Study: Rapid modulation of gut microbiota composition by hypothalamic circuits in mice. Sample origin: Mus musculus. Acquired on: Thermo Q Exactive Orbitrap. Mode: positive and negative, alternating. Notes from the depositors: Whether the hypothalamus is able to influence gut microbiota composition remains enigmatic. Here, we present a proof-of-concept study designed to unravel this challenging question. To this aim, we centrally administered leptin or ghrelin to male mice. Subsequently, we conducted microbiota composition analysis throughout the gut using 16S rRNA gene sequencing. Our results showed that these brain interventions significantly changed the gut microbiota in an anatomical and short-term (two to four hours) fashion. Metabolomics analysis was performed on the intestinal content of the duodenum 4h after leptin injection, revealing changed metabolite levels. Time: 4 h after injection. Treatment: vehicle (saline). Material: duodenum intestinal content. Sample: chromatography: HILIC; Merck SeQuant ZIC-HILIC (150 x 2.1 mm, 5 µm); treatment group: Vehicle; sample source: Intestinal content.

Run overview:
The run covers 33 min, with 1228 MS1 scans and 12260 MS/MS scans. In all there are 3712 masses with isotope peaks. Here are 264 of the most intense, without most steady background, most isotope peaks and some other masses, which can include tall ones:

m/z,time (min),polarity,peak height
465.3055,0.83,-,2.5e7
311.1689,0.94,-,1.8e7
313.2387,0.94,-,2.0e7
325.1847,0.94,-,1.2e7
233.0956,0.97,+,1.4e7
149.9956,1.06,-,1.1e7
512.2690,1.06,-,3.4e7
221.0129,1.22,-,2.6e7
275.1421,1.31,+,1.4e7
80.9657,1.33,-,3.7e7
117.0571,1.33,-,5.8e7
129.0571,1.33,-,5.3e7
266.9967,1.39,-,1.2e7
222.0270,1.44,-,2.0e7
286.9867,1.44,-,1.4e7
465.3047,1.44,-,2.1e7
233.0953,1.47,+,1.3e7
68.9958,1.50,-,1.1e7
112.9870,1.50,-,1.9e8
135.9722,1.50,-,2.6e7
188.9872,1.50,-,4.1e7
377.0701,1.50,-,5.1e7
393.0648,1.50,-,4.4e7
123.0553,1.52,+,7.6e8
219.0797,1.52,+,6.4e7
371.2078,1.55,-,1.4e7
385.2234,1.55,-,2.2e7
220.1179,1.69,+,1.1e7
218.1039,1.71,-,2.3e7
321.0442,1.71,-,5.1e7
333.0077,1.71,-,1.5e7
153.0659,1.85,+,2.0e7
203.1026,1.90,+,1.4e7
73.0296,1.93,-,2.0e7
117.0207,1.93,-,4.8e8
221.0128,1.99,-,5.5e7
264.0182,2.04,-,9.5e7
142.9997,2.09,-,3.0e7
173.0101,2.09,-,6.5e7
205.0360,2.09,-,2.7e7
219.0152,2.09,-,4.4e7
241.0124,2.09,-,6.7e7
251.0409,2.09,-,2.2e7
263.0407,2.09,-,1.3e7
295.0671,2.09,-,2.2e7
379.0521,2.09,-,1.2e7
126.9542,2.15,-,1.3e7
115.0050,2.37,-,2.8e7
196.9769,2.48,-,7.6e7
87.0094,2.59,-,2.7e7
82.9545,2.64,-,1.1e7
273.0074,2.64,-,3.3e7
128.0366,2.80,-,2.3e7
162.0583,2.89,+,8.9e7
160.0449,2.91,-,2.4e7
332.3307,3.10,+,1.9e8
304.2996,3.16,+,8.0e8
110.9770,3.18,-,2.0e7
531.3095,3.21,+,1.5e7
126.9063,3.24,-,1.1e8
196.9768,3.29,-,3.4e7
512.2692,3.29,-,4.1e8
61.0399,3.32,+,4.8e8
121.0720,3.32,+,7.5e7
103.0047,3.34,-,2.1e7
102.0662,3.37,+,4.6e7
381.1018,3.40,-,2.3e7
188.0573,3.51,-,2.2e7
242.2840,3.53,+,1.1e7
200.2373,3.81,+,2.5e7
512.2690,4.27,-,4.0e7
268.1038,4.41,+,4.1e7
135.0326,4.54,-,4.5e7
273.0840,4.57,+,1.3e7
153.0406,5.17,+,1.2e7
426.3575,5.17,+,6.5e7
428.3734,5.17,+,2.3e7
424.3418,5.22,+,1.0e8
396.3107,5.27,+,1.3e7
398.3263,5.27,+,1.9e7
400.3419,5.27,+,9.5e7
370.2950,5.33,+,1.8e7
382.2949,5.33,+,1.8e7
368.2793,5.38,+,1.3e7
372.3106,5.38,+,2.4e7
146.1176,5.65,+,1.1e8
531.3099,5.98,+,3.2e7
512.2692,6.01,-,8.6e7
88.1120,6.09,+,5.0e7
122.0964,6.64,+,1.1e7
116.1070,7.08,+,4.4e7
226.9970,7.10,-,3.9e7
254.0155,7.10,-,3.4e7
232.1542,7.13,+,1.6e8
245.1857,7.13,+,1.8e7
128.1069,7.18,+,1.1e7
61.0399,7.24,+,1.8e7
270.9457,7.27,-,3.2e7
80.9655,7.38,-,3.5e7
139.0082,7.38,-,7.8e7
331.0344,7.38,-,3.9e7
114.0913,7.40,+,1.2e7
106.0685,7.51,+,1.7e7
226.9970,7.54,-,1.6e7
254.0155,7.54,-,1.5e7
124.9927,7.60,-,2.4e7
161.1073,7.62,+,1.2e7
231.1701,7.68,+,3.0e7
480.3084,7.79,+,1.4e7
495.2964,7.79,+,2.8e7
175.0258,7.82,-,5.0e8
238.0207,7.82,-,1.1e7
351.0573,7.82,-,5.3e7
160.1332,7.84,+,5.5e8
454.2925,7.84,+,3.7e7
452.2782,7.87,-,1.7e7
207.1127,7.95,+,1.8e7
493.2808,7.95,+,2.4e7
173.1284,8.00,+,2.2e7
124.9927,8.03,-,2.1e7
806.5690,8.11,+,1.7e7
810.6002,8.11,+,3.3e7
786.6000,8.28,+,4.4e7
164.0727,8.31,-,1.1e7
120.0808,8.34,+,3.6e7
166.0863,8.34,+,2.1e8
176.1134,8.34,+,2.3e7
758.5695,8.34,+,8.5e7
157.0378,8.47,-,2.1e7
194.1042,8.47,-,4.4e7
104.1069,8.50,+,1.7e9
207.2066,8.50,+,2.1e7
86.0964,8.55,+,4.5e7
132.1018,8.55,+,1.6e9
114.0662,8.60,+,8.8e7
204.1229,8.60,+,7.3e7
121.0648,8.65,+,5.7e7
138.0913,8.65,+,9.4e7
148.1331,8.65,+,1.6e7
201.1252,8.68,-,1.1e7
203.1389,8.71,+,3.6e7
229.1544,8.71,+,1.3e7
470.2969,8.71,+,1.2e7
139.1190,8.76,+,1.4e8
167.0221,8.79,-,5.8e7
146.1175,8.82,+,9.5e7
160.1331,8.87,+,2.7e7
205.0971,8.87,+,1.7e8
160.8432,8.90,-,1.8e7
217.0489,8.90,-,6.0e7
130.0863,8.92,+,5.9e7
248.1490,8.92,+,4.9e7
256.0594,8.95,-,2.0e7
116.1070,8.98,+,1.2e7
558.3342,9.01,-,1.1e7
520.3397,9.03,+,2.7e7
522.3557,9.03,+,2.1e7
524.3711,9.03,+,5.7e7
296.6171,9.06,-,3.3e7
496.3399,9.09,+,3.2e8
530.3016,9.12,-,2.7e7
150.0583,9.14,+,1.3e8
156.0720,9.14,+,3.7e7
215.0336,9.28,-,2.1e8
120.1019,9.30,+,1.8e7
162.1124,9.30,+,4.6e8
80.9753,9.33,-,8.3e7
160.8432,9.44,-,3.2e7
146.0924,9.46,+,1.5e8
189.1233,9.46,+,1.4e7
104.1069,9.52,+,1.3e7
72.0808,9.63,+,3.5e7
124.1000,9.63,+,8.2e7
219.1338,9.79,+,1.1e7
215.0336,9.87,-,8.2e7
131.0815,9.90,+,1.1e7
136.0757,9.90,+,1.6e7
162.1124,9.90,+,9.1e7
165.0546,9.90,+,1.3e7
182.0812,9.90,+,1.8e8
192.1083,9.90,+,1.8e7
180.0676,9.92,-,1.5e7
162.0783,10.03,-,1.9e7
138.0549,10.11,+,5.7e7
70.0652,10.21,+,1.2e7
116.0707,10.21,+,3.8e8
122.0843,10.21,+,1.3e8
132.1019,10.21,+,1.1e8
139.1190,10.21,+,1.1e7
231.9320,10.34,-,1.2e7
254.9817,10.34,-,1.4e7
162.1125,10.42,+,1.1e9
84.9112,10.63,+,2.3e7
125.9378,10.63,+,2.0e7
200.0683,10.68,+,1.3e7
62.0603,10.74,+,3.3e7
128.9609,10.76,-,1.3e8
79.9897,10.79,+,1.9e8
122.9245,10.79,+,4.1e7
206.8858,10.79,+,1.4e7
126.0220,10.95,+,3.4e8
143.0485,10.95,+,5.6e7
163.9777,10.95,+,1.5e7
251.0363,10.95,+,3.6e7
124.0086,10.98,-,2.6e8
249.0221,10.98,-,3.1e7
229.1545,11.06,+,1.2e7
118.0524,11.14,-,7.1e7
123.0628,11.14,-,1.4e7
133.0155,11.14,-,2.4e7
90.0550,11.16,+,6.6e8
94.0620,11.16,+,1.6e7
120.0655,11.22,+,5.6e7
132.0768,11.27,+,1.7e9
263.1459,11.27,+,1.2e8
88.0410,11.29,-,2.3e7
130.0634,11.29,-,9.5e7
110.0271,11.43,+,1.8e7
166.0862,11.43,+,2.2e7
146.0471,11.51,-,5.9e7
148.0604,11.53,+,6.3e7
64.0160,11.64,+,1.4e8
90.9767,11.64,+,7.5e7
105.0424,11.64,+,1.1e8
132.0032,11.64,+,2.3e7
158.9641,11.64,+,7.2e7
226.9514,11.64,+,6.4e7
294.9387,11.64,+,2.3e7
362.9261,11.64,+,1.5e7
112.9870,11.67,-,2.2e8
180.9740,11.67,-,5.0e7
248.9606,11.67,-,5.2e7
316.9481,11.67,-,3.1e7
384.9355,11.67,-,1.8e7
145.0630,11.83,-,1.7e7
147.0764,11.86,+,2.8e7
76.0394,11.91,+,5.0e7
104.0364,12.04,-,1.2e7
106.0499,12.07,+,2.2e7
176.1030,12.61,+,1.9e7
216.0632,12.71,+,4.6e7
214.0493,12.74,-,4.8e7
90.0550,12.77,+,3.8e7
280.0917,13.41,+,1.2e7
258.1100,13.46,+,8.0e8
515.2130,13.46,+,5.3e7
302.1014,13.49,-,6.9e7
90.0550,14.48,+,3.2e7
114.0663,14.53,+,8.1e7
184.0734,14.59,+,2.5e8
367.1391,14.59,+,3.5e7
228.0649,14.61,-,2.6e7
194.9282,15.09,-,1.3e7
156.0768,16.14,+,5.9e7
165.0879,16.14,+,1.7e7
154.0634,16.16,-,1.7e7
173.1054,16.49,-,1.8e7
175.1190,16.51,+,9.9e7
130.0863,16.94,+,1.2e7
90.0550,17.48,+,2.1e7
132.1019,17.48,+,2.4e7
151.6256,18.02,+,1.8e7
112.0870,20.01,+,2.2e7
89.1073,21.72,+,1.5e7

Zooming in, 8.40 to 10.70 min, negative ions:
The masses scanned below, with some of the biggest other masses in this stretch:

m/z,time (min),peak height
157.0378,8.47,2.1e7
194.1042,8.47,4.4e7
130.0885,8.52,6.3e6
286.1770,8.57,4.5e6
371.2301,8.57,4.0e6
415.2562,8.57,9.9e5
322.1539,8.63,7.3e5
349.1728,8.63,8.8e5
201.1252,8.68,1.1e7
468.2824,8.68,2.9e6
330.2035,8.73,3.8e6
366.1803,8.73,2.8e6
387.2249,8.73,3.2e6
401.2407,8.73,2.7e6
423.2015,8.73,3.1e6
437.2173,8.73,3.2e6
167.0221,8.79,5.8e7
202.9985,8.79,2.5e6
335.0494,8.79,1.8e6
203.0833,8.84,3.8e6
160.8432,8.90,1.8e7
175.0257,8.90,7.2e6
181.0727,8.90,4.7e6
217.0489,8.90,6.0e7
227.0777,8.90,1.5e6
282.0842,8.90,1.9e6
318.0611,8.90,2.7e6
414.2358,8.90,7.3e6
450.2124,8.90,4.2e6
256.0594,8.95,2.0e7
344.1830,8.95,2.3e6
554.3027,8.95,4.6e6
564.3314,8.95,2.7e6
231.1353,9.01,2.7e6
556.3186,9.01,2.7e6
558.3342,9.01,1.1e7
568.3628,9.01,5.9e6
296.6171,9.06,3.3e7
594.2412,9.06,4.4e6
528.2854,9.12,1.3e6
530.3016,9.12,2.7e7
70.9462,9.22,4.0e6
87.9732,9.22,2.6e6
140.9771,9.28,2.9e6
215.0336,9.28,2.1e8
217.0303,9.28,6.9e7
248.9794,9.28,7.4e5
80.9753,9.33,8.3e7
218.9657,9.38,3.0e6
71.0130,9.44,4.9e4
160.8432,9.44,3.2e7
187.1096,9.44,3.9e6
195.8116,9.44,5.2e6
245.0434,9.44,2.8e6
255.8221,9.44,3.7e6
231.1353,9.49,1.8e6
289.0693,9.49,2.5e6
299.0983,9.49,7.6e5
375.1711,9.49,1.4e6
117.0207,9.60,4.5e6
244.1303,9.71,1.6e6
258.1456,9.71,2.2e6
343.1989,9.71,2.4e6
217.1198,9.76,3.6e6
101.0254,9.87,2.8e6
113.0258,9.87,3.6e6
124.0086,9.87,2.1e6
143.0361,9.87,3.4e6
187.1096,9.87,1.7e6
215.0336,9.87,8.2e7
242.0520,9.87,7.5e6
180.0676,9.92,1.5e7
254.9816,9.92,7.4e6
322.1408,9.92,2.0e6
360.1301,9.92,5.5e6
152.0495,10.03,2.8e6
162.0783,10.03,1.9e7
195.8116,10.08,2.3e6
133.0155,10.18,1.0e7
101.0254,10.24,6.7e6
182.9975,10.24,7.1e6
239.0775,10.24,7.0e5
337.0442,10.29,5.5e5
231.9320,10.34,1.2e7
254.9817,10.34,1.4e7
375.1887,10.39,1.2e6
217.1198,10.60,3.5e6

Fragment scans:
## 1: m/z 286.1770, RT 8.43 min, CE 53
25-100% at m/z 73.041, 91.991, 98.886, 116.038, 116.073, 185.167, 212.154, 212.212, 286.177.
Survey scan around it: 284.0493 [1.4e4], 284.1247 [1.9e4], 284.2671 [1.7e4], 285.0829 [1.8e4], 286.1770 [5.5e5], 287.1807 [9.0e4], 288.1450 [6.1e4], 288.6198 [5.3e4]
Likely formula C13H25N3O4 ([M-H]-, ion C13H24N3O4-).
Peaks: m/z 286.177 C13H24N3O4- precursor; m/z 185.167 C10H21N2O-; m/z 116.073 C5H10NO2-; m/z 116.038 C7H4N2-•; m/z 73.041 C2H5N2O-
Chance of each structure for C13H25N3O4 [M-H]-: Gly-Ile-Val, CCC(C)C(NC(=O)CN)C(=O)NC(C(=O)O)C(C)C (9%); Gly-Leu-Val, CC(C)CC(NC(=O)CN)C(=O)NC(C(=O)O)C(C)C (9%); other (82%)

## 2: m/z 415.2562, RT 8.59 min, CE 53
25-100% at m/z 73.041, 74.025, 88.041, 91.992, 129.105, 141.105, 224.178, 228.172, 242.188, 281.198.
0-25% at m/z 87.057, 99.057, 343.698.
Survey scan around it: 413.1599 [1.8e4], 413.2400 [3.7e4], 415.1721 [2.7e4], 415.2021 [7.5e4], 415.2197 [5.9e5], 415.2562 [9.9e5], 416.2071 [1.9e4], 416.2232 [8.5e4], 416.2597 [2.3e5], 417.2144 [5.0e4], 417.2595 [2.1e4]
By mass alone: 87.057 C3H7N2O-, 74.025 C2H4NO2-, 73.041 C2H5N2O-. Often a marker: 74.025 (glycinate); isomers are possible.

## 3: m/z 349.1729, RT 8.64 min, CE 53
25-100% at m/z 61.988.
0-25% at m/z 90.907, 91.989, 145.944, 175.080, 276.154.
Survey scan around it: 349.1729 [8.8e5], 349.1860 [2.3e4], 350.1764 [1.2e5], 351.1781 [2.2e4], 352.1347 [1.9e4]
This mass peaks at the same time as that of scan 1, and the two masses fit one molecule, C13H25N3O4, as [M-H]- there and [M+NO3]- here. From this scan alone: Formula candidates: C13H25N4O7-, score 0.10.

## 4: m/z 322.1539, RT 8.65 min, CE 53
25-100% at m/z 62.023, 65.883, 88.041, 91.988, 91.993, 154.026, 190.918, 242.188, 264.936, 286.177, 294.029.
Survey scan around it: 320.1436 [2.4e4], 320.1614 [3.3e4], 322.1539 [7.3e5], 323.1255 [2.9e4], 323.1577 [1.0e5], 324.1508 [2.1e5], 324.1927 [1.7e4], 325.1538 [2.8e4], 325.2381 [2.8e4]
This mass peaks at the same time as that of scan 1, and the two masses fit one molecule, C13H25N3O4, as [M-H]- there and [M+Cl]- here. That would make the ion C13H25ClN3O4-.

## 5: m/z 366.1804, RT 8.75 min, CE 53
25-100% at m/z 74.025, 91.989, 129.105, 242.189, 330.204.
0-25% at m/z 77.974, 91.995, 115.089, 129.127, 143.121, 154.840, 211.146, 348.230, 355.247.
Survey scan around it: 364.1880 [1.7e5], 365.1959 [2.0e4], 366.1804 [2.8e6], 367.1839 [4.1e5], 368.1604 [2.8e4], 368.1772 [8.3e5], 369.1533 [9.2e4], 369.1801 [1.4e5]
Likely formula C15H29N3O5 ([M+Cl]-, ion C15H29ClN3O5-). Another ion of the same compound would help confirm this.
Peaks: m/z 330.204 C15H28N3O5- (HCl lost); m/z 115.089 C5H11N2O-; m/z 74.025 C2H4NO2-

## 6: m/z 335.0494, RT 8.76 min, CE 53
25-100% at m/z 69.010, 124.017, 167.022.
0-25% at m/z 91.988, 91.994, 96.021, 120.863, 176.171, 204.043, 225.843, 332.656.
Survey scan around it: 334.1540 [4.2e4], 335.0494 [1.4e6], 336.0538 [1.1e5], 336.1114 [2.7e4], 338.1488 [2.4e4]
The ion is C10H7N8O6-.
Peaks: m/z 96.021 C3H2N3O-; m/z 69.010 C2HN2O-

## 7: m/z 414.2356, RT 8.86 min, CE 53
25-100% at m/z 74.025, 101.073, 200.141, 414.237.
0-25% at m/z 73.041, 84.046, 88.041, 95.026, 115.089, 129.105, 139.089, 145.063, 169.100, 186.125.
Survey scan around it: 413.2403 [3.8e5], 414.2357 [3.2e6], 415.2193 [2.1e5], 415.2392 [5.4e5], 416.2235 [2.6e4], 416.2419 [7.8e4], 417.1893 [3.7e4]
Likely formula C18H33N5O6 ([M-H]-, ion C18H32N5O6-). Class: Polypeptides.
Peaks: m/z 414.237 C18H32N5O6- precursor; m/z 200.141 C9H18N3O2-; m/z 186.125 C8H16N3O2-; m/z 101.073 C4H9N2O-; m/z 95.026 C4H3N2O-; m/z 88.041 C3H6NO2-; m/z 84.046 C4H6NO-; m/z 74.025 C2H4NO2-; m/z 73.041 C2H5N2O-
Chance of each structure for C18H33N5O6 [M-H]-: CCC(C)C(N)C(=O)NCC(=O)NC(C(=O)NC(C)C(=O)NCC(=O)O)C(C)C (15%); CC(NC(=O)C(N)C(C)C)C(=O)NC(C(=O)NC(C)C(=O)NCC(=O)O)C(C)C (7%); CC(C)CC(N)C(=O)NCC(=O)NC(C(=O)NC(C)C(=O)NCC(=O)O)C(C)C (in silico) (3%); other (75%)

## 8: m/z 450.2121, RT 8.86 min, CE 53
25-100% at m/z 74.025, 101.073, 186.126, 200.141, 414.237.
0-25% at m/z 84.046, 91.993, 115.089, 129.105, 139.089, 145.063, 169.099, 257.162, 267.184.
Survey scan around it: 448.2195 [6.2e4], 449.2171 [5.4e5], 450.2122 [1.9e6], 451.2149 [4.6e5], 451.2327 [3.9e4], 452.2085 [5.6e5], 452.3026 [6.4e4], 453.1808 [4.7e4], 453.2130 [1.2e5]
Elutes with scan 7, and together they fit one molecule, C18H33N5O6, as [M-H]- there and [M+Cl]- here. So this ion is probably C18H33ClN5O6-.
Peaks: m/z 414.237 C18H32N5O6- (HCl lost); m/z 267.184 C12H28ClN2O2-; m/z 257.162 C11H21N4O3-; m/z 200.141 C9H18N3O2-; m/z 186.126 C8H16N3O2-; m/z 169.099 C8H13N2O2-; m/z 101.073 C4H9N2O-; m/z 84.046 C4H6NO-; m/z 74.025 C2H4NO2-
Chance of each structure for C18H33N5O6 [M+Cl]-: CCC(C)C(N)C(=O)NCC(=O)NC(C(=O)NC(C)C(=O)NCC(=O)O)C(C)C (10%); CC(C)CC(N)C(=O)NCC(=O)NC(C(=O)NC(C)C(=O)NCC(=O)O)C(C)C (in silico) (8%); other (82%)

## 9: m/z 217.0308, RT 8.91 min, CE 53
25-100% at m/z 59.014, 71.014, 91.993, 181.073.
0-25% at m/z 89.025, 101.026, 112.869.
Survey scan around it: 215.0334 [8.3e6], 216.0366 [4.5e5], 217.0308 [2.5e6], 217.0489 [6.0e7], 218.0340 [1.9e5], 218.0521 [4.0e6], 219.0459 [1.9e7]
By mass alone: 71.014 C3H3O2-, 59.014 C2H3O2-. The spectrum may be mixed.

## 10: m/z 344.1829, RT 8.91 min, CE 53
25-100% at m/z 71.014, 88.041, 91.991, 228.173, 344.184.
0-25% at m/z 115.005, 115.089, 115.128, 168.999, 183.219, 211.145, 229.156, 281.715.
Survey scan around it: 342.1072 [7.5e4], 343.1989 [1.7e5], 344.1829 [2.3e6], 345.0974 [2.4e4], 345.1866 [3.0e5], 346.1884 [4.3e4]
Likely formula C15H27N3O6 ([M-H]-, ion C15H26N3O6-).
Peaks: m/z 344.184 C15H26N3O6- precursor; m/z 229.156 C11H21N2O3-; m/z 228.173 C11H22N3O2-; m/z 211.145 C11H19N2O2-; m/z 88.041 C3H6NO2-; m/z 71.014 C3H3O2-
Chance of each structure for C15H27N3O6 [M-H]-: Leu-Val-Asp, CC(C)CC(N)C(=O)NC(C(=O)NC(CC(=O)O)C(=O)O)C(C)C (7%); Ile-Val-Asp, CCC(C)C(N)C(=O)NC(C(=O)NC(CC(=O)O)C(=O)O)C(C)C (6%); Val-Leu-Asp, CC(C)CC(NC(=O)C(N)C(C)C)C(=O)NC(CC(=O)O)C(=O)O (3%); Val-Ile-Asp, CCC(C)C(NC(=O)C(N)C(C)C)C(=O)NC(CC(=O)O)C(=O)O (3%); other (81%)

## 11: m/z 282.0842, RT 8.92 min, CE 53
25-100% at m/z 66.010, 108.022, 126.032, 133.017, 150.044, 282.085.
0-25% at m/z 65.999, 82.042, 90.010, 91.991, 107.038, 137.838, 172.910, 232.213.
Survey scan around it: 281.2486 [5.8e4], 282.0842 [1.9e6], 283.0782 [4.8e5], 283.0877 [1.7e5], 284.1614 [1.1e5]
Guanosine, C10H13N5O5, [M-H]-, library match (level 2). SMILES Nc1nc(=O)c2ncn(C3OC(CO)C(O)C3O)c2[nH]1.
Peaks: m/z 282.085 C10H12N5O5- precursor; m/z 150.044 C7H6N2O2-•; m/z 126.032 C6H6O3-•; m/z 108.022 C6H4O2-•; m/z 107.038 C6H5NO-•; m/z 90.010 C4N3-; m/z 82.042 C3H4N3-; m/z 65.999 C3NO-

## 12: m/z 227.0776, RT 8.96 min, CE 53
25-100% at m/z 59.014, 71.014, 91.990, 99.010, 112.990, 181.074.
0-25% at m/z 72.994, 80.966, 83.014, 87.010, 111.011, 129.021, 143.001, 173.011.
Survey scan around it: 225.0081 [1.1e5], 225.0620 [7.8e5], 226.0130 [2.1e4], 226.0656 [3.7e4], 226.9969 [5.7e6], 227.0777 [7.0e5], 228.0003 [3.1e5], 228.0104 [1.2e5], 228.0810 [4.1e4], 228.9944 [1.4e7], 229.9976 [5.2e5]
The ion is C7H15O8-.
Peaks: m/z 87.010 C3H3O3-; m/z 83.014 C4H3O2-; m/z 72.994 C2HO3-; m/z 71.014 C3H3O2-; m/z 59.014 C2H3O2-

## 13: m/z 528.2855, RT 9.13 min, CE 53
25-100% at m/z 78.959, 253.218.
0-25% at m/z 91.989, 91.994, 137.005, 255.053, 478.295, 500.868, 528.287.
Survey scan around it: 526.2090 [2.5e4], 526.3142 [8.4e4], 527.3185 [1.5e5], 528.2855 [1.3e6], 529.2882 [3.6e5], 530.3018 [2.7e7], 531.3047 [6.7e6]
A weak lead: LPC 16:1, C24H48NO7P, [M+Cl]-.
Peaks: m/z 528.287 C24H48ClNO7P- precursor; m/z 253.218 C16H29O2-

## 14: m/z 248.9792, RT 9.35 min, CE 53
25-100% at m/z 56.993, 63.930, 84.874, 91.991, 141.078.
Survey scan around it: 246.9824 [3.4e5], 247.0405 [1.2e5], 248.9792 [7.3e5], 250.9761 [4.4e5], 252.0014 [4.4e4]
Likely inorganic or metal-containing ion. A better scan would help confirm this.

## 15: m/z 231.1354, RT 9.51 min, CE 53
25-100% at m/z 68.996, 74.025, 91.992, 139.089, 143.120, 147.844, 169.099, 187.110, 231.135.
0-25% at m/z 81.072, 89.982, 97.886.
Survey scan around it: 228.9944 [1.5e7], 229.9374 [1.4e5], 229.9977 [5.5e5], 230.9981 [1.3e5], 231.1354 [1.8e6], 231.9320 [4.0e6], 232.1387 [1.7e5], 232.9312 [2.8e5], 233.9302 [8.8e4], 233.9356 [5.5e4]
Likely formula C10H20N2O4 ([M-H]-, ion C10H19N2O4-).
Peaks: m/z 231.135 C10H19N2O4- precursor; m/z 187.110 C8H15N2O3- (C2H4O lost); m/z 169.099 C8H13N2O2- (C2H6O2 lost); m/z 143.120 C7H15N2O- (C3H4O3 lost); m/z 89.982 CNO4-; m/z 81.072 C6H9-; m/z 74.025 C2H4NO2-

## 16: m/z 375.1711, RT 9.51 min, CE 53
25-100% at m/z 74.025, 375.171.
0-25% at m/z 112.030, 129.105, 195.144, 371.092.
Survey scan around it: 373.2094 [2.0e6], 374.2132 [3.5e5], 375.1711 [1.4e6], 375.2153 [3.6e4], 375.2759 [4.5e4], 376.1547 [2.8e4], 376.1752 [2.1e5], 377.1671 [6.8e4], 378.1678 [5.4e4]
By mass alone: 74.025 C2H4NO2-. Often a marker: 74.025 (glycinate); isomers are possible. Formula candidates: C23H23N2O3-, score 0.15.

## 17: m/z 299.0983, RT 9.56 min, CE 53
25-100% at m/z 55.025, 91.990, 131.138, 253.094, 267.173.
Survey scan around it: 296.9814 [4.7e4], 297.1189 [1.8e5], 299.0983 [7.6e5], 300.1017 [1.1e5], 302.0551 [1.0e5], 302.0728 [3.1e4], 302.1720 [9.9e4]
Tentative composition C10H19O10-. Some main peaks are unassigned, so the spectrum may be mixed.

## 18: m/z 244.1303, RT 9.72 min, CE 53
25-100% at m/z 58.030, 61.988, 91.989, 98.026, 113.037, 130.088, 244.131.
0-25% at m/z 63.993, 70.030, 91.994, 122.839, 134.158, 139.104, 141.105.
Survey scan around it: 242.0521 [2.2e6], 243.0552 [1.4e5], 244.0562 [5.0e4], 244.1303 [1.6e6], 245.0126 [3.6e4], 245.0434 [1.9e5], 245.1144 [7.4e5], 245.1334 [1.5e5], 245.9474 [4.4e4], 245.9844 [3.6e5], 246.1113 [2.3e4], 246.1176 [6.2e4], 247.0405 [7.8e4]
The ion is C10H18N3O4-.
Peaks: m/z 244.131 C10H18N3O4- precursor; m/z 130.088 C6H12NO2-; m/z 98.026 C4H4NO2-; m/z 70.030 C3H4NO-; m/z 58.030 C2H4NO-

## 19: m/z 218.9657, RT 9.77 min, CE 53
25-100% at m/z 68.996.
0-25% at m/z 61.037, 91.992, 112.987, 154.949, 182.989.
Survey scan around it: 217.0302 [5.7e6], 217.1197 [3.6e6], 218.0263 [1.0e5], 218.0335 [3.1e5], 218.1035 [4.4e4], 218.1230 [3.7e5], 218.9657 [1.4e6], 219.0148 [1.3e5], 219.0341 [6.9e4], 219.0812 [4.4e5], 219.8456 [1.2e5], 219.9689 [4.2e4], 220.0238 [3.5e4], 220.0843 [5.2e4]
Likely formula C3H2F6O2 ([M+Cl]-, ion C3H2ClF6O2-).
Peaks: m/z 182.989 C3HF6O2- (HCl lost); m/z 68.996 CF3-
Chance of each structure for C3H2F6O2 [M+Cl]-: 1,1,1,3,3,3-hexafluoropropane-2,2-diol, OC(O)(C(F)(F)F)C(F)(F)F (57%); other (43%)

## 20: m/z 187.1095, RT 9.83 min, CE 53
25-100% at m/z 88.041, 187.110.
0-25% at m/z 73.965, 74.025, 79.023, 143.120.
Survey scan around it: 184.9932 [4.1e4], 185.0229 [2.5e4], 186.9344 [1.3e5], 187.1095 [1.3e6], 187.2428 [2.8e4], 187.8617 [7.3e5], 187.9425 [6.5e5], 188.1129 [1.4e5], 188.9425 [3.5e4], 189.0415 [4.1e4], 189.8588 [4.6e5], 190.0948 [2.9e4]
Neutral losses: CO2 to 143.120. By mass alone: 74.025 C2H4NO2-. Often a marker: 74.025 (glycinate); isomers are possible.

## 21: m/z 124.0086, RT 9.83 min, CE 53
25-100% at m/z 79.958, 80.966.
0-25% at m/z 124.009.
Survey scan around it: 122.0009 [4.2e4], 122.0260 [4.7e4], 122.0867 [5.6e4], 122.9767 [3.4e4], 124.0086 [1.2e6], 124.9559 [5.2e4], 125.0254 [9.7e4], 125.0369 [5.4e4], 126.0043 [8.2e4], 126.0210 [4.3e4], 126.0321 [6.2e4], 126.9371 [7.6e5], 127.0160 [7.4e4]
Likely inorganic or metal-containing ion.

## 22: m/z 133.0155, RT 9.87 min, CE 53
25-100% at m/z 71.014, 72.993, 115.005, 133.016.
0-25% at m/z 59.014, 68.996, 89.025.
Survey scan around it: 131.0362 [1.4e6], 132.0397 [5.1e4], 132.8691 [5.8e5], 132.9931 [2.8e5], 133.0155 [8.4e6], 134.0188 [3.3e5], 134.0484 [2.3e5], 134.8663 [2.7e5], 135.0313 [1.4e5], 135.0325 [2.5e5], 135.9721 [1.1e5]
Tentative composition C5HN4O-. A better scan would help confirm this.

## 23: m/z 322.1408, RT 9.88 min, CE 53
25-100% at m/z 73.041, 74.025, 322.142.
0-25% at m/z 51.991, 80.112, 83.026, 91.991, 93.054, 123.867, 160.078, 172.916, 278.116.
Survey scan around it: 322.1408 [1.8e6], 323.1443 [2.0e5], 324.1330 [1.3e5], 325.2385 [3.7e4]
Likely formula C15H21N3O5 ([M-H]-, ion C15H20N3O5-).
Peaks: m/z 322.142 C15H20N3O5- precursor; m/z 83.026 C3H3N2O-; m/z 74.025 C2H4NO2-; m/z 73.041 C2H5N2O-
Chance of each structure for C15H21N3O5 [M-H]-: Thr-Phe-Gly, CC(O)C(N)C(=O)NC(Cc1ccccc1)C(=O)NCC(=O)O (17%); Gly-Phe-Thr, CC(O)C(NC(=O)C(Cc1ccccc1)NC(=O)CN)C(=O)O (14%); other (69%)

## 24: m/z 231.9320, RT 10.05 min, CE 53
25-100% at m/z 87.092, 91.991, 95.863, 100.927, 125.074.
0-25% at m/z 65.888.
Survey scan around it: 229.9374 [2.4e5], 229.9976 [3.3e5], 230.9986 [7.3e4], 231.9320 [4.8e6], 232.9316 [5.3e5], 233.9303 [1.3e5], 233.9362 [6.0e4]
Likely inorganic or metal-containing ion. A better scan would help confirm this.

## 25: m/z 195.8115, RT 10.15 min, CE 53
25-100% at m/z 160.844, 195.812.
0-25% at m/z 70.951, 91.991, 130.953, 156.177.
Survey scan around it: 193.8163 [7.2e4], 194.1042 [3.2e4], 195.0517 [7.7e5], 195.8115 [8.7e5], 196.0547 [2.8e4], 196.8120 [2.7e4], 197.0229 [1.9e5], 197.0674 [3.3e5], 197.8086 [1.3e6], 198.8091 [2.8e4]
Likely inorganic or metal-containing ion.

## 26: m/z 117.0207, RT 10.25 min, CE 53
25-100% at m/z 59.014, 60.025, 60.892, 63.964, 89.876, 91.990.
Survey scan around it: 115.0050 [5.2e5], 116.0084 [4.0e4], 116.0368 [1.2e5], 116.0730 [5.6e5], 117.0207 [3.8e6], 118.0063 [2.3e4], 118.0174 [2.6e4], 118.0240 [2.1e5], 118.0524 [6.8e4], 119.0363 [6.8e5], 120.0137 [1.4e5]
The ion is C5HN4-. Another ion of the same compound would help confirm this. Some main peaks are unassigned, so the spectrum may be mixed.

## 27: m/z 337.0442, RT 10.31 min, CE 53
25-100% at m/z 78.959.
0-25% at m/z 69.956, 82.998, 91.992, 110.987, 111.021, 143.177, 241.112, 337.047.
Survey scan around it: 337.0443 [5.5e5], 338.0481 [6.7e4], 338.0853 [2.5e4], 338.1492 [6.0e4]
Formula candidates: C17H12ClF2O3-, score 0.12.

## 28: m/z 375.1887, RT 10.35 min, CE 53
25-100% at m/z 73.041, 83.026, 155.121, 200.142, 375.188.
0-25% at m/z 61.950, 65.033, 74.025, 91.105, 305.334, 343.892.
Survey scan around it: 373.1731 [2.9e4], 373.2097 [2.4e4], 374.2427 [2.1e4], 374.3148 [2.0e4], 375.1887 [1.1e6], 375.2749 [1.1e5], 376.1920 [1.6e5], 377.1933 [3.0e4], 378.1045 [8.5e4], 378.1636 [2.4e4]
By mass alone: 83.026 C3H3N2O-, 74.025 C2H4NO2-, 73.041 C2H5N2O-. Often a marker: 74.025 (glycinate); isomers are possible. Formula candidates: C15H27N4O7-, score 0.42.

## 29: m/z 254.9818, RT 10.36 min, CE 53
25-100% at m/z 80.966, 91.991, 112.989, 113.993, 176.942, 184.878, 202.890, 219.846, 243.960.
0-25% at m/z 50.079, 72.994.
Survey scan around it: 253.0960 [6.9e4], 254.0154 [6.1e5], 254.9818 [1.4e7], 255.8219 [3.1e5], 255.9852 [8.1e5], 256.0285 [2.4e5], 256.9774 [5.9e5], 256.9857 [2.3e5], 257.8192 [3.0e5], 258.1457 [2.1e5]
Likely inorganic or metal-containing ion.

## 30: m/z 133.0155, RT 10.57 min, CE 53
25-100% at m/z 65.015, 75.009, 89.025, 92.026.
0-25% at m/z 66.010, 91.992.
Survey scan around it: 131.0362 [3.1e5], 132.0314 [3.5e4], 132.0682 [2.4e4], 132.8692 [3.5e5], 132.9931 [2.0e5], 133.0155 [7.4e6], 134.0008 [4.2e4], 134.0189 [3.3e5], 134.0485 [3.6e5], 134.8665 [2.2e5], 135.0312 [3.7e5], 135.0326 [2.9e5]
Tentative composition C5HN4O-. Some main peaks are unassigned, so the spectrum may be mixed.

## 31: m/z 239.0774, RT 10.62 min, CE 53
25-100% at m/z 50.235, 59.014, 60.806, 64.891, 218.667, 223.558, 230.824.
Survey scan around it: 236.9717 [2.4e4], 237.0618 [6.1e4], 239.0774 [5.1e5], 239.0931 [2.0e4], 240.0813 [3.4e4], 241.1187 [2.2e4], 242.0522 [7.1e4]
Tentative composition C8H15O8-. Some main peaks are unassigned, so the spectrum may be mixed.

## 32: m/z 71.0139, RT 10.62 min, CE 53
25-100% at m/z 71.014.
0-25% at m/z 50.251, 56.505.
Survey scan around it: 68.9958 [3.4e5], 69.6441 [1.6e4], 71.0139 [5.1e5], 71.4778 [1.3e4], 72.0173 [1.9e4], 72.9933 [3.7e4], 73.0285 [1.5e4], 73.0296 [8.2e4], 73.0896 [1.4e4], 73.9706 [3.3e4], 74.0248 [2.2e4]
Tentative composition C3H3O2-. May be an in-source fragment.

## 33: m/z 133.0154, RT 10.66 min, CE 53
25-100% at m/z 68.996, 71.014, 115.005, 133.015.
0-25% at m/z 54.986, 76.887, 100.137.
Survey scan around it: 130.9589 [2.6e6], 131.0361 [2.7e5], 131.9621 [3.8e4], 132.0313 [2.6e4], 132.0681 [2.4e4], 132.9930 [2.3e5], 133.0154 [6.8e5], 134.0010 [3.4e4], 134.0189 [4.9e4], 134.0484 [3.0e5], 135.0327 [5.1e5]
Tentative composition C5HN4O-. A better scan would help confirm this. Some main peaks are unassigned, so the spectrum may be mixed.

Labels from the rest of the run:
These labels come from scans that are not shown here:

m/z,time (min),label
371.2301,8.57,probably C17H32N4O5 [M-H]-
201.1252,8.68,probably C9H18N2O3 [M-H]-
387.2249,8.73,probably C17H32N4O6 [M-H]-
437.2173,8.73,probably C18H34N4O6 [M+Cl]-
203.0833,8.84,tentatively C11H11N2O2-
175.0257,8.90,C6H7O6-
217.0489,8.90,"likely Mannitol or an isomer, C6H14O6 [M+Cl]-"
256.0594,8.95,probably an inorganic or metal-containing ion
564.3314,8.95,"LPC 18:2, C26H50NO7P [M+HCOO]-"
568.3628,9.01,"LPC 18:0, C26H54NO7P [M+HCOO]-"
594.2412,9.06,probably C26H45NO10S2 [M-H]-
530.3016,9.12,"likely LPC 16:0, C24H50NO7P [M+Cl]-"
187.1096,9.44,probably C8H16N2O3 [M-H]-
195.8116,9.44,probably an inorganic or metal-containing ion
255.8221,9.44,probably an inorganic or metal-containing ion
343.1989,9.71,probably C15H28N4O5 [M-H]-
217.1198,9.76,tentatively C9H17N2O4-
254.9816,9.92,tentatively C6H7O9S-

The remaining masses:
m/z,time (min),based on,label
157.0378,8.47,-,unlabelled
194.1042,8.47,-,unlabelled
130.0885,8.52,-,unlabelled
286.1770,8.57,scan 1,probably C13H25N3O4 [M-H]-
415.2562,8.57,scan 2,unlabelled
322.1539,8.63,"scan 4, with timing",probably [M+Cl]- of the molecule that gives 286.1770 (C13H25N3O4)
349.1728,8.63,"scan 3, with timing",probably [M+NO3]- of the molecule that gives 286.1770 (C13H25N3O4)
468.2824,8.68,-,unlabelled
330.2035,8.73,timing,probably [M-H]- of the molecule that gives 366.1803 (C15H29N3O5)
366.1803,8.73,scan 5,probably C15H29N3O5 [M+Cl]-
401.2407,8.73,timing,probably [M-H]- of the molecule that gives 437.2173 (C18H34N4O6)
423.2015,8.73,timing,probably [M+Cl]- of the molecule that gives 387.2249 (C17H32N4O6)
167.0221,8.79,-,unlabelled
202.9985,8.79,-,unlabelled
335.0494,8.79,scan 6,C10H7N8O6-
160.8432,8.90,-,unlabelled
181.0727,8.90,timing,probably [M-H]- of the molecule that gives 217.0489 (likely Mannitol or an isomer)
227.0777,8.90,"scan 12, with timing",probably [M+HCOO]- of the molecule that gives 217.0489 (likely Mannitol or an isomer)
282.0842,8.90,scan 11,"putatively Guanosine, C10H13N5O5 [M-H]-"
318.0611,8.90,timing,probably [M+Cl]- of the molecule that gives 282.0842 (putatively Guanosine)
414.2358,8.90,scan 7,probably C18H33N5O6 [M-H]-
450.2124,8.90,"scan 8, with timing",probably [M+Cl]- of the molecule that gives 414.2358 (C18H33N5O6)
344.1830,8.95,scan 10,probably C15H27N3O6 [M-H]-
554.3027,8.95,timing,probably [M+Cl]- of the molecule that gives 564.3314 (LPC 18:2)
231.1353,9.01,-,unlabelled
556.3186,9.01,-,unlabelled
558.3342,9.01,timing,probably [M+Cl]- of the molecule that gives 568.3628 (LPC 18:0)
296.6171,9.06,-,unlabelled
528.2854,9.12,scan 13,"tentatively LPC 16:1, C24H48NO7P [M+Cl]-"
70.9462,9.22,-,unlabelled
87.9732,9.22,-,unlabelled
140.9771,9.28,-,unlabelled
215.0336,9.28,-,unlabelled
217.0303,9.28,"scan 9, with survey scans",probably an isotope peak of 215.0336
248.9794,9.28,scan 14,probably an inorganic or metal-containing ion
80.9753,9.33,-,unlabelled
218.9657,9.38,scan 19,probably C3H2F6O2 [M+Cl]-
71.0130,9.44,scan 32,tentatively C3H3O2-
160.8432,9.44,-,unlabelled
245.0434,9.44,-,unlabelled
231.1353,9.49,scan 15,probably C10H20N2O4 [M-H]-
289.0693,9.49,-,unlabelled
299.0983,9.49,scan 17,tentatively C10H19O10- (the spectrum may be mixed)
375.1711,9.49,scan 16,unlabelled
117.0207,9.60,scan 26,probably C5HN4- (the spectrum may be mixed)
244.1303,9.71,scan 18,C10H18N3O4-
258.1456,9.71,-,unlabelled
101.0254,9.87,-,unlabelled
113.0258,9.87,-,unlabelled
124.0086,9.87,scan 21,probably an inorganic or metal-containing ion
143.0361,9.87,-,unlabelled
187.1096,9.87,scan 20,unlabelled
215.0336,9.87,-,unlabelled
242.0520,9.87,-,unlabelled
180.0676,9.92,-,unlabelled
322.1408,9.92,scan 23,probably C15H21N3O5 [M-H]-
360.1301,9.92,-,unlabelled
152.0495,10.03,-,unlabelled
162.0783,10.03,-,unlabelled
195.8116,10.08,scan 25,probably an inorganic or metal-containing ion
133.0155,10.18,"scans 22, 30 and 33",tentatively C5HN4O-
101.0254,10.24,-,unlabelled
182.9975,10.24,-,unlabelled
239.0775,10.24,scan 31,tentatively C8H15O8- (the spectrum may be mixed)
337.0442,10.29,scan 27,unlabelled
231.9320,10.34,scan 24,probably an inorganic or metal-containing ion
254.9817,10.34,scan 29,probably an inorganic or metal-containing ion
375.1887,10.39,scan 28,unlabelled
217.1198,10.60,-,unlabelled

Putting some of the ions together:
- At 8.57 min, 3 masses probably come from one molecule, C13H25N3O4: 286.1770 [M-H]-, 322.1539 [M+Cl]- and 349.1728 [M+NO3]-.
- At 8.73 min, 2 masses probably come from one molecule, C15H29N3O5: 366.1803 [M+Cl]- and 330.2035 [M-H]-.
- At 8.73 min, 2 masses probably come from one molecule, C18H34N4O6: 437.2173 [M+Cl]- and 401.2407 [M-H]-.
- At 8.73 min, 2 masses probably come from one molecule, C17H32N4O6: 387.2249 [M-H]- and 423.2015 [M+Cl]-.
- At 8.90 min, 2 masses probably come from one molecule, putatively Guanosine (C10H13N5O5): 282.0842 [M-H]- and 318.0611 [M+Cl]-.
- At 8.90 min, 3 masses probably come from one molecule, likely Mannitol or an isomer (C6H14O6): 217.0489 [M+Cl]-, 181.0727 [M-H]- and 227.0777 [M+HCOO]-.
- At 8.90 min, 2 masses probably come from one molecule, C18H33N5O6: 414.2358 [M-H]- and 450.2124 [M+Cl]-.
- At 8.95 min, 2 masses probably come from one molecule, LPC 18:2 (C26H50NO7P): 564.3314 [M+HCOO]- and 554.3027 [M+Cl]-.
- At 9.01 min, 2 masses probably come from one molecule, LPC 18:0 (C26H54NO7P): 568.3628 [M+HCOO]- and 558.3342 [M+Cl]-.